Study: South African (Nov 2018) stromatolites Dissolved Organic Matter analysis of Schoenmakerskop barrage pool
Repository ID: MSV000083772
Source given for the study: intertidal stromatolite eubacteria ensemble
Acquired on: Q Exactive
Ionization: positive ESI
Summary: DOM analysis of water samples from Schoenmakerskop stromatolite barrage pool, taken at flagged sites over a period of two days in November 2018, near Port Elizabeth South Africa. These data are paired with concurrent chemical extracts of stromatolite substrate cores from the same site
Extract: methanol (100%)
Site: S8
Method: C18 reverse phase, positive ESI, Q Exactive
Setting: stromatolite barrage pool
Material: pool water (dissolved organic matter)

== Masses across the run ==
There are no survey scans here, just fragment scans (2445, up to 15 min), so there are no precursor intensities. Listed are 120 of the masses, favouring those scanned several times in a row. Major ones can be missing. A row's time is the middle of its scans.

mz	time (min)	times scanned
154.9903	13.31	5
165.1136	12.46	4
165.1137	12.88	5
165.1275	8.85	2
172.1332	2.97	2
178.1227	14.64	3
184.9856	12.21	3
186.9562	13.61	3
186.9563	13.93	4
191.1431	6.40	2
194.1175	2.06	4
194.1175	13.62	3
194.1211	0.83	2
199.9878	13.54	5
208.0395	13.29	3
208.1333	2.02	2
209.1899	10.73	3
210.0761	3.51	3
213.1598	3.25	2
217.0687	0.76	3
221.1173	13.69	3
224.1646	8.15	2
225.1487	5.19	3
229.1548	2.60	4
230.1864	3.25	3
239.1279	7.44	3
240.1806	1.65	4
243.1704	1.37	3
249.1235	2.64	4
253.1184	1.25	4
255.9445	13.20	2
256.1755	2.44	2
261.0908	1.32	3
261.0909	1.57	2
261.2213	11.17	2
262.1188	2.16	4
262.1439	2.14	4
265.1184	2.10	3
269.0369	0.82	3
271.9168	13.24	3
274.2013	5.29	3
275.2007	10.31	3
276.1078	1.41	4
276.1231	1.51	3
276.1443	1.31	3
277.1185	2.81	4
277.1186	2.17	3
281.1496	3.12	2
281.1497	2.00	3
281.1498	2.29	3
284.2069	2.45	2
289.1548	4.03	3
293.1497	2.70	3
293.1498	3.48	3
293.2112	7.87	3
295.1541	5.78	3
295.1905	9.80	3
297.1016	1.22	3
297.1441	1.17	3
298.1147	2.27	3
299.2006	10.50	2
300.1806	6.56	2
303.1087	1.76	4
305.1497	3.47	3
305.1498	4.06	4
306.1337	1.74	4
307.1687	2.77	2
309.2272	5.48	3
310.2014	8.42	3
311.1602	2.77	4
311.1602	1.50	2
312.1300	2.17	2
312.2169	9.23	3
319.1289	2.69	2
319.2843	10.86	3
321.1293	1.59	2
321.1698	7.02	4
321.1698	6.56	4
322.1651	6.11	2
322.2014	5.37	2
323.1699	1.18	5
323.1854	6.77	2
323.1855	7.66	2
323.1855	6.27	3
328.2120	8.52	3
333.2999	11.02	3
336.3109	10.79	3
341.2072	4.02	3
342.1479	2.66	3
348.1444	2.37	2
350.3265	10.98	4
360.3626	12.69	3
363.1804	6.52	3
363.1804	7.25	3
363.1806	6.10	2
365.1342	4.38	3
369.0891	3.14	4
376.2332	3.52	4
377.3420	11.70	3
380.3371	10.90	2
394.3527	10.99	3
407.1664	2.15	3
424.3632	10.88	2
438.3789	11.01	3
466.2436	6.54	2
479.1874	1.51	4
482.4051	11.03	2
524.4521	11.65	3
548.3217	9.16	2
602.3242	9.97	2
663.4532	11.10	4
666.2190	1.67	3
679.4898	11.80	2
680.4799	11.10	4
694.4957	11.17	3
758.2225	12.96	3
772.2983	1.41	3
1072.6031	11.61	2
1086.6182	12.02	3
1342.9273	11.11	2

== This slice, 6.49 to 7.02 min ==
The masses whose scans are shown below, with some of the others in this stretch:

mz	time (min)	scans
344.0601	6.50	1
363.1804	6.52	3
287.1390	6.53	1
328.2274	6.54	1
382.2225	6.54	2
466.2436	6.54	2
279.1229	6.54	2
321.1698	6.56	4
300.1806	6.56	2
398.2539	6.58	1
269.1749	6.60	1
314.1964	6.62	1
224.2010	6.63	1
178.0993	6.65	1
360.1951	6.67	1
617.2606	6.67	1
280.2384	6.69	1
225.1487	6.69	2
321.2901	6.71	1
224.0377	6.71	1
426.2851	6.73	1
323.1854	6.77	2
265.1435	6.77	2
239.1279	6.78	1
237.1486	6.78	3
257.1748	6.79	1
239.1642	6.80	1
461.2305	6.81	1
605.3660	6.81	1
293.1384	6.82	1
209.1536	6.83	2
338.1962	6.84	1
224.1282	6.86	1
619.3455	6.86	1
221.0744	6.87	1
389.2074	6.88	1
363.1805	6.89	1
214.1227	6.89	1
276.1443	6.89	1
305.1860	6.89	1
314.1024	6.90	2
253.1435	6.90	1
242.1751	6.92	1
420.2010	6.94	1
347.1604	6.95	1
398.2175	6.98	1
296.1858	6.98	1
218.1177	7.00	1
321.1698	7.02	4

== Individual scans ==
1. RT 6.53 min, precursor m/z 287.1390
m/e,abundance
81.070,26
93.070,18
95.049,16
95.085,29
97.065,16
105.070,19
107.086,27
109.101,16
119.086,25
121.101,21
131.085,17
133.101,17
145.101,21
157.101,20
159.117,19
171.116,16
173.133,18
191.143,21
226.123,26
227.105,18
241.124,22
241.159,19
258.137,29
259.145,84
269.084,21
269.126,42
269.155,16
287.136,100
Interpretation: Tentative composition C16H19N2O3+. This spectrum alone may not be enough to confirm it. Confidence 0.53.
Peak formulas, by exact mass: 81.070 = C6H9+ | 93.070 = C7H9+ (loss of C9H10N2O3) | 95.049 = C6H7O+ (loss of C10H12N2O2) | 95.085 = C7H11+ (loss of C9H8N2O3) | 97.065 = C6H9O+ (loss of C10H10N2O2) | 105.070 = C8H9+ (loss of C8H10N2O3) | 107.086 = C8H11+ (loss of C8H8N2O3) | 109.101 = C8H13+ (loss of C8H6N2O3) | 119.086 = C9H11+ (loss of C7H8N2O3) | 131.085 = C10H11+ (loss of C6H8N2O3) | 145.101 = C11H13+ (loss of C5H6N2O3) | 157.101 = C12H13+ (loss of C4H6N2O3) | 159.117 = C12H15+ (loss of C4H4N2O3) | 171.116 = C13H15+ (loss of C3H4N2O3) | 173.133 = C13H17+ (loss of C3H2N2O3) | 191.143 = C13H19O+ (loss of C3N2O2) | 226.123 = C15H16NO+ (loss of CH3NO2) | 258.137 = C15H18N2O2+• | 259.145 = C15H19N2O2+ (loss of CO) | 287.136 = precursor

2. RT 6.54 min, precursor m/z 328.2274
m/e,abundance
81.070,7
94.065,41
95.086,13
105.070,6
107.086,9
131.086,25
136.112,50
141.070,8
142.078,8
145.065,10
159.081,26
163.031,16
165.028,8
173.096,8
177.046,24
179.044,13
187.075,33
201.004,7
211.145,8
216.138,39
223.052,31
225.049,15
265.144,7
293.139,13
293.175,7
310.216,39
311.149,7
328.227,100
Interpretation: Ion C21H30NO2+, likely [M+H]+ of C21H29NO2; structure open. Confidence 0.73.
Peak formulas, by exact mass: 81.070 = C6H9+ | 94.065 = C6H8N+ | 95.086 = C7H11+ | 105.070 = C8H9+ | 107.086 = C8H11+ | 131.086 = C10H11+ (loss of C11H19NO2) | 136.112 = C9H14N+ (loss of C12H16O2) | 141.070 = C11H9+ (loss of C10H21NO2) | 142.078 = C11H10+• | 145.065 = C10H9O+ (loss of C11H21NO) | 159.081 = C11H11O+ (loss of C10H19NO) | 173.096 = C12H13O+ (loss of C9H17NO) | 187.075 = C12H11O2+ (loss of C9H19N) | 216.138 = C14H18NO+ (loss of C7H12O) | 310.216 = C21H28NO+ (loss of H2O) | 328.227 = precursor

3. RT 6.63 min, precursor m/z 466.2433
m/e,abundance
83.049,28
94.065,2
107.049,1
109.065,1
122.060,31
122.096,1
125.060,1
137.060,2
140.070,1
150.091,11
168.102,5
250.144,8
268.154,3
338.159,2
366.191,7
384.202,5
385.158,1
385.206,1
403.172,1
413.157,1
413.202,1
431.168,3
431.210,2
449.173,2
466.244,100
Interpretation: Composition C24H36NO8+; not identified further. Confidence 0.92.
Peak formulas, by exact mass: 83.049 = C5H7O+ | 94.065 = C6H8N+ | 109.065 = C7H9O+ | 122.060 = C7H8NO+ | 122.096 = C8H12N+ | 137.060 = C8H9O2+ | 140.070 = C7H10NO2+ | 150.091 = C9H12NO+ | 168.102 = C9H14NO2+ | 250.144 = C14H20NO3+ | 268.154 = C14H22NO4+ (loss of C10H14O4) | 338.159 = C17H24NO6+ (loss of C7H12O2) | 366.191 = C19H28NO6+ (loss of C5H8O2) | 384.202 = C19H30NO7+ (loss of C5H6O) | 466.244 = precursor

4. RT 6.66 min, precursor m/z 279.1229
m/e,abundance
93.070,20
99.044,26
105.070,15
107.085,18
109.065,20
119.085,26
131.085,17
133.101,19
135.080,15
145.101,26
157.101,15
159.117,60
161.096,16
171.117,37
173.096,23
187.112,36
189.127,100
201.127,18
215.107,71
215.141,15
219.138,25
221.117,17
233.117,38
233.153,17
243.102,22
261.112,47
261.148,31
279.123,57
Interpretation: Ion C15H19O5+, likely [M+H]+ of C15H18O5; structure open. Confidence 0.93.
Peak formulas, by exact mass: 93.070 = C7H9+ (loss of C8H10O5) | 99.044 = C5H7O2+ (loss of C10H12O3) | 105.070 = C8H9+ (loss of C7H10O5) | 107.085 = C8H11+ (loss of C7H8O5) | 109.065 = C7H9O+ (loss of C8H10O4) | 119.085 = C9H11+ (loss of C6H8O5) | 131.085 = C10H11+ (loss of C5H8O5) | 135.080 = C9H11O+ (loss of C6H8O4) | 145.101 = C11H13+ (loss of C4H6O5) | 157.101 = C12H13+ (loss of C3H6O5) | 159.117 = C12H15+ (loss of C3H4O5) | 161.096 = C11H13O+ (loss of C4H6O4) | 171.117 = C13H15+ (loss of C2H4O5) | 173.096 = C12H13O+ (loss of C3H6O4) | 187.112 = C13H15O+ (loss of C2H4O4) | 189.127 = C13H17O+ (loss of C2H2O4) | 201.127 = C14H17O+ (loss of CH2O4) | 215.107 = C14H15O2+ (loss of CH2O2 + H2O) | 221.117 = C13H17O3+ (loss of C2H2O2) | 233.117 = C14H17O3+ (loss of CH2O2) | 243.102 = C15H15O3+ (loss of 2 H2O) | 261.112 = C15H17O4+ (loss of H2O) | 279.123 = precursor

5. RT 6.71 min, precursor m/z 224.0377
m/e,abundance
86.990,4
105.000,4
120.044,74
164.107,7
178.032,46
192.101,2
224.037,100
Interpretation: [M+H]+ of C10H9NO3S: Dihydroaeruginoic acid, O=C(O)C1CSC(c2ccccc2O)=N1. Confidence 0.91. Likely class: Carboxylic acids and derivatives.
Chance of each structure for C10H9NO3S [M+H]+: Dihydroaeruginoic acid, O=C(O)C1CSC(c2ccccc2O)=N1 (0.91) | not listed (0.09)
Peak formulas, by exact mass: 86.990 = C3H3OS+ (loss of C7H7NO2) | 105.000 = C3H5O2S+ (loss of C7H5NO) | 120.044 = C7H6NO+ (loss of C3H4O2S) | 178.032 = C9H8NOS+ (loss of CH2O2) | 224.037 = precursor

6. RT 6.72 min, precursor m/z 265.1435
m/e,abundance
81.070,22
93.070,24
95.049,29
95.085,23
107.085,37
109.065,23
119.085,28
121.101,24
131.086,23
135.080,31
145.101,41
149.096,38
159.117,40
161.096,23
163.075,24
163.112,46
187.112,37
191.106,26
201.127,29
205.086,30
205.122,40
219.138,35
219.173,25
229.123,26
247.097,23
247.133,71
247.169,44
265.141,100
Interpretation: Precursor loses H2O to 247.133, CH2O2 to 219.138, C2H4O2 to 205.122, CH2O2 + H2O to 201.127. Fragments with one fitting formula: 163.112 C11H15O+, 159.117 C12H15+, 149.096 C10H13O+, 145.101 C11H13+, 135.080 C9H11O+, 131.086 C10H11+, 119.085 C9H11+, 109.065 C7H9O+, 107.085 C8H11+, 95.085 C7H11+, 95.049 C6H7O+, 93.070 C7H9+, 81.070 C6H9+. No confident formula. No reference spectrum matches.

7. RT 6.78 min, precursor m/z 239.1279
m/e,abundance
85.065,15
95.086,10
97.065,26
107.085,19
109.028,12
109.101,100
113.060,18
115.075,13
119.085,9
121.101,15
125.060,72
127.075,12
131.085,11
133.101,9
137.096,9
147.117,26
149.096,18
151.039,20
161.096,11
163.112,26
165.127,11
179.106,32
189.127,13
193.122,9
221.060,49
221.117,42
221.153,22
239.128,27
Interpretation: Ion C13H19O4+, likely [M+H]+ of C13H18O4; structure open. Confidence 0.81.
Peak formulas, by exact mass: 85.065 = C5H9O+ (loss of C8H10O3) | 95.086 = C7H11+ (loss of C6H8O4) | 97.065 = C6H9O+ (loss of C7H10O3) | 107.085 = C8H11+ (loss of C5H8O4) | 109.028 = C6H5O2+ (loss of C7H14O2) | 109.101 = C8H13+ (loss of C5H6O4) | 113.060 = C6H9O2+ (loss of C7H10O2) | 115.075 = C6H11O2+ (loss of C7H8O2) | 119.085 = C9H11+ (loss of C4H8O4) | 125.060 = C7H9O2+ (loss of C6H10O2) | 127.075 = C7H11O2+ (loss of C6H8O2) | 131.085 = C10H11+ (loss of C3H8O4) | 137.096 = C9H13O+ (loss of C4H6O3) | 147.117 = C11H15+ (loss of C2H4O4) | 149.096 = C10H13O+ (loss of C3H6O3) | 151.039 = C8H7O3+ (loss of C5H12O) | 161.096 = C11H13O+ (loss of C2H6O3) | 163.112 = C11H15O+ (loss of C2H4O3) | 165.127 = C11H17O+ (loss of C2H2O3) | 179.106 = C11H15O2+ (loss of C2H4O2) | 193.122 = C12H17O2+ (loss of CH2O2) | 221.117 = C13H17O3+ (loss of H2O) | 239.128 = precursor

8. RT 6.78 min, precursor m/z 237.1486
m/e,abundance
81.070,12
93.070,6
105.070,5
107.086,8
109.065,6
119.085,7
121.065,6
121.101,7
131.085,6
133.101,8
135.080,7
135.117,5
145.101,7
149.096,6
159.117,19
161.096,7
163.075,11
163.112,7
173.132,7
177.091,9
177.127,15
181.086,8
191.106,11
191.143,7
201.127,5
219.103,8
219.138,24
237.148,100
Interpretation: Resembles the [M+H-2H2O]+ spectrum of Dihydroartemisinin (CC1CCC2C(C)C(O)OC3OC4(C)CCC1C32OO4, m/z 249.1485); the precursor differs by -C. Ion formula C14H21O3+. The link is tentative.
Peak formulas, by exact mass: 81.070 = C6H9+ (loss of C8H12O3) | 93.070 = C7H9+ (loss of C7H12O3) | 105.070 = C8H9+ (loss of C6H12O3) | 107.086 = C8H11+ (loss of C6H10O3) | 109.065 = C7H9O+ (loss of C7H12O2) | 119.085 = C9H11+ (loss of C5H10O3) | 121.065 = C8H9O+ (loss of C6H12O2) | 131.085 = C10H11+ (loss of C4H10O3) | 135.080 = C9H11O+ (loss of C5H10O2) | 135.117 = C10H15+ (loss of C4H6O3) | 145.101 = C11H13+ (loss of C3H8O3) | 149.096 = C10H13O+ (loss of C4H8O2) | 159.117 = C12H15+ (loss of C2H6O3) | 161.096 = C11H13O+ (loss of C3H8O2) | 163.112 = C11H15O+ (loss of C3H6O2) | 173.132 = C13H17+ (loss of CH2O2 + H2O) | 177.127 = C12H17O+ (loss of C2H4O2) | 191.106 = C12H15O2+ (loss of C2H6O) | 191.143 = C13H19O+ (loss of CH2O2) | 201.127 = C14H17O+ (loss of 2 H2O) | 219.138 = C14H19O2+ (loss of H2O) | 237.148 = precursor

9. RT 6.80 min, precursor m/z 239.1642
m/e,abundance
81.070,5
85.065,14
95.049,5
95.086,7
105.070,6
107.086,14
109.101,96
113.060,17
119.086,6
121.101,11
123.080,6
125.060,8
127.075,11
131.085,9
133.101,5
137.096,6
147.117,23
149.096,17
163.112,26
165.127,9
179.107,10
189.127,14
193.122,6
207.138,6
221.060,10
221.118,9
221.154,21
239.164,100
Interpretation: Composition C14H23O3+; not identified further. Confidence 1.00.
Peak formulas, by exact mass: 81.070 = C6H9+ (loss of C8H14O3) | 85.065 = C5H9O+ (loss of C9H14O2) | 95.049 = C6H7O+ (loss of C8H16O2) | 95.086 = C7H11+ (loss of C7H12O3) | 105.070 = C8H9+ (loss of C6H14O3) | 107.086 = C8H11+ (loss of C6H12O3) | 109.101 = C8H13+ (loss of C6H10O3) | 113.060 = C6H9O2+ (loss of C8H14O) | 119.086 = C9H11+ (loss of C5H12O3) | 123.080 = C8H11O+ (loss of C6H12O2) | 125.060 = C7H9O2+ (loss of C7H14O) | 127.075 = C7H11O2+ (loss of C7H12O) | 131.085 = C10H11+ | 137.096 = C9H13O+ (loss of C5H10O2) | 147.117 = C11H15+ (loss of C3H8O3) | 149.096 = C10H13O+ (loss of C4H10O2) | 163.112 = C11H15O+ (loss of C3H8O2) | 165.127 = C11H17O+ (loss of C3H6O2) | 179.107 = C11H15O2+ (loss of C3H8O) | 189.127 = C13H17O+ | 193.122 = C12H17O2+ (loss of C2H6O) | 207.138 = C13H19O2+ (loss of CH4O) | 221.154 = C14H21O2+ (loss of H2O) | 239.164 = precursor

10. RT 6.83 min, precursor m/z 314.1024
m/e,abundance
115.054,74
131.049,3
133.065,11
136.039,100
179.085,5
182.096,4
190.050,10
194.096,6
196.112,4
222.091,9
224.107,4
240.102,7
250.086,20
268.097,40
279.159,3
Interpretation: Composition C17H16NO5+; not identified further. Confidence 0.99. Likely class: Benzene and substituted derivatives.
Peak formulas, by exact mass: 115.054 = C9H7+ (loss of C8H9NO5) | 133.065 = C9H9O+ (loss of C8H7NO4) | 136.039 = C7H6NO2+ (loss of C10H10O3) | 179.085 = C14H11+ (loss of C3H5NO5) | 190.050 = C10H8NO3+ (loss of C7H8O2) | 194.096 = C14H12N+ (loss of C3H4O5) | 222.091 = C15H12NO+ (loss of C2H4O4) | 240.102 = C15H14NO2+ (loss of C2H2O3) | 250.086 = C16H12NO2+ (loss of CH2O2 + H2O) | 268.097 = C16H14NO3+ (loss of CH2O2)

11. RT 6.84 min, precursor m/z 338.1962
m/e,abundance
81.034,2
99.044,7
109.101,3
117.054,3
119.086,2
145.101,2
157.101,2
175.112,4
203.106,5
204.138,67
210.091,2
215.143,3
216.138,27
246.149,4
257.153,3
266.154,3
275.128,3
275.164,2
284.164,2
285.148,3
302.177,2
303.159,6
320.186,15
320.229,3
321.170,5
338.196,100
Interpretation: Composition C18H28NO5+; not identified further. Confidence 0.99.
Peak formulas, by exact mass: 99.044 = C5H7O2+ | 109.101 = C8H13+ | 117.054 = C5H9O3+ | 175.112 = C12H15O+ (loss of C6H13NO4) | 203.106 = C13H15O2+ (loss of C5H13NO3) | 204.138 = C13H18NO+ (loss of C5H10O4) | 215.143 = C15H19O+ (loss of C3H9NO4) | 216.138 = C14H18NO+ (loss of C4H10O4) | 246.149 = C15H20NO2+ (loss of C3H8O3) | 266.154 = C18H20NO+ | 275.128 = C16H19O4+ | 303.159 = C18H23O4+ (loss of H2O + NH3) | 320.186 = C18H26NO4+ (loss of H2O) | 321.170 = C18H25O5+ (loss of NH3) | 338.196 = precursor

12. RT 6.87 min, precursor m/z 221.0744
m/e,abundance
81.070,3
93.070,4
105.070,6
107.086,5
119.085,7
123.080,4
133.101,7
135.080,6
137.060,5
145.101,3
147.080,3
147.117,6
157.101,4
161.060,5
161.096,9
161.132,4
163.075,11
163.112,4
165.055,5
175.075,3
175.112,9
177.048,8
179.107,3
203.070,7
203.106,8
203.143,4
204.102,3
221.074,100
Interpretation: Fragments with one fitting formula: 157.101 C12H13+, 145.101 C11H13+, 135.080 C9H11O+, 119.085 C9H11+, 107.086 C8H11+, 105.070 C8H9+, 93.070 C7H9+, 81.070 C6H9+. No confident formula. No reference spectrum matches.

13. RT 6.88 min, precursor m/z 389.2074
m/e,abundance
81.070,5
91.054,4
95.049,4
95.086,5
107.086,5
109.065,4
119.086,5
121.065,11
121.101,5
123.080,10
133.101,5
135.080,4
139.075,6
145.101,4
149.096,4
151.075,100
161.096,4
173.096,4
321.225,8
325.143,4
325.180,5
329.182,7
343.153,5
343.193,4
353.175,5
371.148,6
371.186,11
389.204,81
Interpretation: Fragments with one fitting formula: 151.075 C9H11O2+, 123.080 C8H11O+, 121.065 C8H9O+. Candidate ion formulas, none certain: C21H29N2O5+ 0.34. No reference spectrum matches.

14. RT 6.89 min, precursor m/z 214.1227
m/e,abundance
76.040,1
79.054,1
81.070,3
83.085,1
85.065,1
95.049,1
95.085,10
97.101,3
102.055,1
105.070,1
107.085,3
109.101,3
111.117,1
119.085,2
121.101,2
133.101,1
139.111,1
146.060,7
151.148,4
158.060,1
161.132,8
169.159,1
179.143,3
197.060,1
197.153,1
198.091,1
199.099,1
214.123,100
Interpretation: Composition C14H16NO+; not identified further. Confidence 0.97.
Peak formulas, by exact mass: 79.054 = C6H7+ (loss of C8H9NO) | 81.070 = C6H9+ (loss of C8H7NO) | 83.085 = C6H11+ (loss of C8H5NO) | 85.065 = C5H9O+ (loss of C9H7N) | 95.049 = C6H7O+ (loss of C8H9N) | 95.085 = C7H11+ (loss of C7H5NO) | 105.070 = C8H9+ (loss of C6H7NO) | 107.085 = C8H11+ (loss of C6H5NO) | 109.101 = C8H13+ (loss of C6H3NO) | 119.085 = C9H11+ (loss of C5H5NO) | 146.060 = C9H8NO+ (loss of C5H8) | 158.060 = C10H8NO+ (loss of C4H8) | 198.091 = C13H12NO+ (loss of CH4) | 199.099 = C13H13NO+• | 214.123 = precursor

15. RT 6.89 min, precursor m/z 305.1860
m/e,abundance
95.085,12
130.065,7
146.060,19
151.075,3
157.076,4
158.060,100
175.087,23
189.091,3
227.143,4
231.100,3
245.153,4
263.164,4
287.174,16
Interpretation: Ion C17H25N2O3+, likely [M+H]+ of C17H24N2O3; structure open. Confidence 0.98.
Peak formulas, by exact mass: 95.085 = C7H11+ | 130.065 = C9H8N+ (loss of C8H17NO3) | 146.060 = C9H8NO+ (loss of C8H17NO2) | 158.060 = C10H8NO+ (loss of C7H17NO2) | 175.087 = C10H11N2O+ (loss of C7H14O2)

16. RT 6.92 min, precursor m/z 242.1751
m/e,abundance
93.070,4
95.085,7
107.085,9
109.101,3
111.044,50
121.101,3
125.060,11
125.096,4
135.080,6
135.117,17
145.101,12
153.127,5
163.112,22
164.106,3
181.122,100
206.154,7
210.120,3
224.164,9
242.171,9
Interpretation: Composition C13H24NO3+; not identified further. Confidence 1.00.
Peak formulas, by exact mass: 95.085 = C7H11+ (loss of C6H13NO3) | 107.085 = C8H11+ (loss of C5H13NO3) | 111.044 = C6H7O2+ (loss of C7H17NO) | 125.060 = C7H9O2+ (loss of C6H15NO) | 135.117 = C10H15+ (loss of C3H9NO3) | 145.101 = C11H13+ | 153.127 = C10H17O+ (loss of C3H7NO2) | 163.112 = C11H15O+ | 181.122 = C11H17O2+ (loss of C2H7NO) | 206.154 = C13H20NO+ (loss of 2 H2O) | 224.164 = C13H22NO2+ (loss of H2O)

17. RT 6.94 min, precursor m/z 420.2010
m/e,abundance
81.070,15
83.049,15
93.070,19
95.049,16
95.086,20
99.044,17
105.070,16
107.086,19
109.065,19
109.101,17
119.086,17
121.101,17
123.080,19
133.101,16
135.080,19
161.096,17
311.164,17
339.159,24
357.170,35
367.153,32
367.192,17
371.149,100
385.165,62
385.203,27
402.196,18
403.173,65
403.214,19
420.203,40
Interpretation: Ion C22H30NO7+, likely [M+NH4]+ of C22H26O7; structure open. Confidence 0.92.
Peak formulas, by exact mass: 81.070 = C6H9+ | 83.049 = C5H7O+ | 93.070 = C7H9+ | 95.049 = C6H7O+ | 95.086 = C7H11+ | 99.044 = C5H7O2+ | 105.070 = C8H9+ | 107.086 = C8H11+ | 109.065 = C7H9O+ | 109.101 = C8H13+ | 119.086 = C9H11+ | 123.080 = C8H11O+ | 135.080 = C9H11O+ | 161.096 = C11H13O+ | 311.164 = C20H23O3+ (loss of C2H7NO4) | 339.159 = C21H23O4+ | 357.170 = C21H25O5+ (loss of CH5NO2) | 367.153 = C22H23O5+ (loss of 2 H2O + NH3) | 371.149 = C21H23O6+ | 385.165 = C22H25O6+ (loss of H2O + NH3) | 420.203 = precursor

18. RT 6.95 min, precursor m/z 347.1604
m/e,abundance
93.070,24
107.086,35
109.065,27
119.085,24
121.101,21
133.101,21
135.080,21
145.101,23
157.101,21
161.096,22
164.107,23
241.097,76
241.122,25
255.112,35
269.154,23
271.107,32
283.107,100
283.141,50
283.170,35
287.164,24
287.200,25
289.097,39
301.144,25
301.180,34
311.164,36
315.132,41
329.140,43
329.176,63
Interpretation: Fragments with one fitting formula: 164.107 C10H14NO+, 157.101 C12H13+, 145.101 C11H13+, 135.080 C9H11O+, 119.085 C9H11+, 109.065 C7H9O+, 107.086 C8H11+, 93.070 C7H9+. No confident formula. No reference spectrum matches.

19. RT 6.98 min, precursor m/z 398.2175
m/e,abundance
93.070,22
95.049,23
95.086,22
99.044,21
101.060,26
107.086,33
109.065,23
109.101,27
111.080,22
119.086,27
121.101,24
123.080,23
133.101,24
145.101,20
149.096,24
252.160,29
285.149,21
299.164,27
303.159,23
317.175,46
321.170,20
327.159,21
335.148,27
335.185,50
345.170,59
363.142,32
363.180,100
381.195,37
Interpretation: Composition C20H32NO7+; not identified further. Confidence 1.00.
Peak formulas, by exact mass: 93.070 = C7H9+ | 95.049 = C6H7O+ | 95.086 = C7H11+ | 99.044 = C5H7O2+ | 101.060 = C5H9O2+ | 107.086 = C8H11+ | 109.065 = C7H9O+ | 109.101 = C8H13+ | 111.080 = C7H11O+ | 119.086 = C9H11+ | 123.080 = C8H11O+ | 145.101 = C11H13+ | 149.096 = C10H13O+ | 252.160 = C14H22NO3+ (loss of C6H10O4) | 285.149 = C18H21O3+ | 299.164 = C19H23O3+ | 303.159 = C18H23O4+ | 317.175 = C19H25O4+ | 321.170 = C18H25O5+ (loss of C2H7NO2) | 327.159 = C20H23O4+ | 335.148 = C18H23O6+ | 335.185 = C19H27O5+ (loss of CH5NO2) | 345.170 = C20H25O5+ (loss of 2 H2O + NH3) | 363.180 = C20H27O6+ (loss of H2O + NH3)

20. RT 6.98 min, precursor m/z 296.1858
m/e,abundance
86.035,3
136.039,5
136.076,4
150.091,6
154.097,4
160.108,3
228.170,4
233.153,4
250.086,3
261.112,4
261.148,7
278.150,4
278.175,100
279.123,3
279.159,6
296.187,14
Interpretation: Composition C16H26NO4+; not identified further. Confidence 1.00.
Peak formulas, by exact mass: 150.091 = C9H12NO+ (loss of C7H14O3) | 261.148 = C16H21O3+ (loss of H2O + NH3) | 278.175 = C16H24NO3+ (loss of H2O) | 279.159 = C16H23O4+ (loss of NH3) | 296.187 = precursor

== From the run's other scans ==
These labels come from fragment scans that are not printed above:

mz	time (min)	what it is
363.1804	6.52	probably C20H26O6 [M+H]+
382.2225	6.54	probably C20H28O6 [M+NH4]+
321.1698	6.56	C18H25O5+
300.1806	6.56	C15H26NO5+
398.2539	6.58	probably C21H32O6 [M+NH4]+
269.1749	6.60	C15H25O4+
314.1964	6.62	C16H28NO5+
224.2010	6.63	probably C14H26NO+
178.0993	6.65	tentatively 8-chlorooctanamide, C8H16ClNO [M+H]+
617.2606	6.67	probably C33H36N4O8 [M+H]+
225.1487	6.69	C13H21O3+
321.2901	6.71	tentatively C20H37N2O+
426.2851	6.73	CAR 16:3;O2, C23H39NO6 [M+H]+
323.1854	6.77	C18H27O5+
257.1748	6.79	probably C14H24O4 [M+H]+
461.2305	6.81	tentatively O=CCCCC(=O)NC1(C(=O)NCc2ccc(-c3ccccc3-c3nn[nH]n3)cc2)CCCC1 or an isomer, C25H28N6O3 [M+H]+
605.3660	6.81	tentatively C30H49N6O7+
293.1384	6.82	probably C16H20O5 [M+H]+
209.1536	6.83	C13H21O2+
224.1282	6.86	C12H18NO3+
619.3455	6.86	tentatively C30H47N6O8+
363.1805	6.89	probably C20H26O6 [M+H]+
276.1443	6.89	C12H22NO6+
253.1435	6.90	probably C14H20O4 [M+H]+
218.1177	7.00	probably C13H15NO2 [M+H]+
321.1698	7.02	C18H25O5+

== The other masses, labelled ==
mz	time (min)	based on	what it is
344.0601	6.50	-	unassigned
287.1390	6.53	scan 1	tentatively C16H19N2O3+
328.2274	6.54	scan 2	probably C21H29NO2 [M+H]+
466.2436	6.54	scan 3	C24H36NO8+
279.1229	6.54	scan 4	probably C15H18O5 [M+H]+
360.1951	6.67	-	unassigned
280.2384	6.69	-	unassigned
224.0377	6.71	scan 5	Dihydroaeruginoic acid, C10H9NO3S [M+H]+
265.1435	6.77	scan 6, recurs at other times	unassigned (perhaps background, or a peak's tail)
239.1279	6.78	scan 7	probably C13H18O4 [M+H]+
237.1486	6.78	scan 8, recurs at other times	C14H21O3+ (perhaps background, or a peak's tail)
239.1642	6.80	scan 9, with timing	probably [M+H-H2O]+ of the molecule that gives 257.1748 (C14H24O4)
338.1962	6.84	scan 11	C18H28NO5+
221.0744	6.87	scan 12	unassigned
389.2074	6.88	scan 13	unassigned
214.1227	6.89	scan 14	C14H16NO+
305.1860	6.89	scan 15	probably C17H24N2O3 [M+H]+
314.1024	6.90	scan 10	C17H16NO5+
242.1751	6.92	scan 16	C13H24NO3+
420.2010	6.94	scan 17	probably C22H26O7 [M+NH4]+
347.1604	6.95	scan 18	unassigned
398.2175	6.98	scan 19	C20H32NO7+
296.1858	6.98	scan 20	C16H26NO4+

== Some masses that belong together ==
- At 6.79 min, 2 masses probably come from one molecule, C14H24O4: 257.1748 [M+H]+ and 239.1642 [M+H-H2O]+.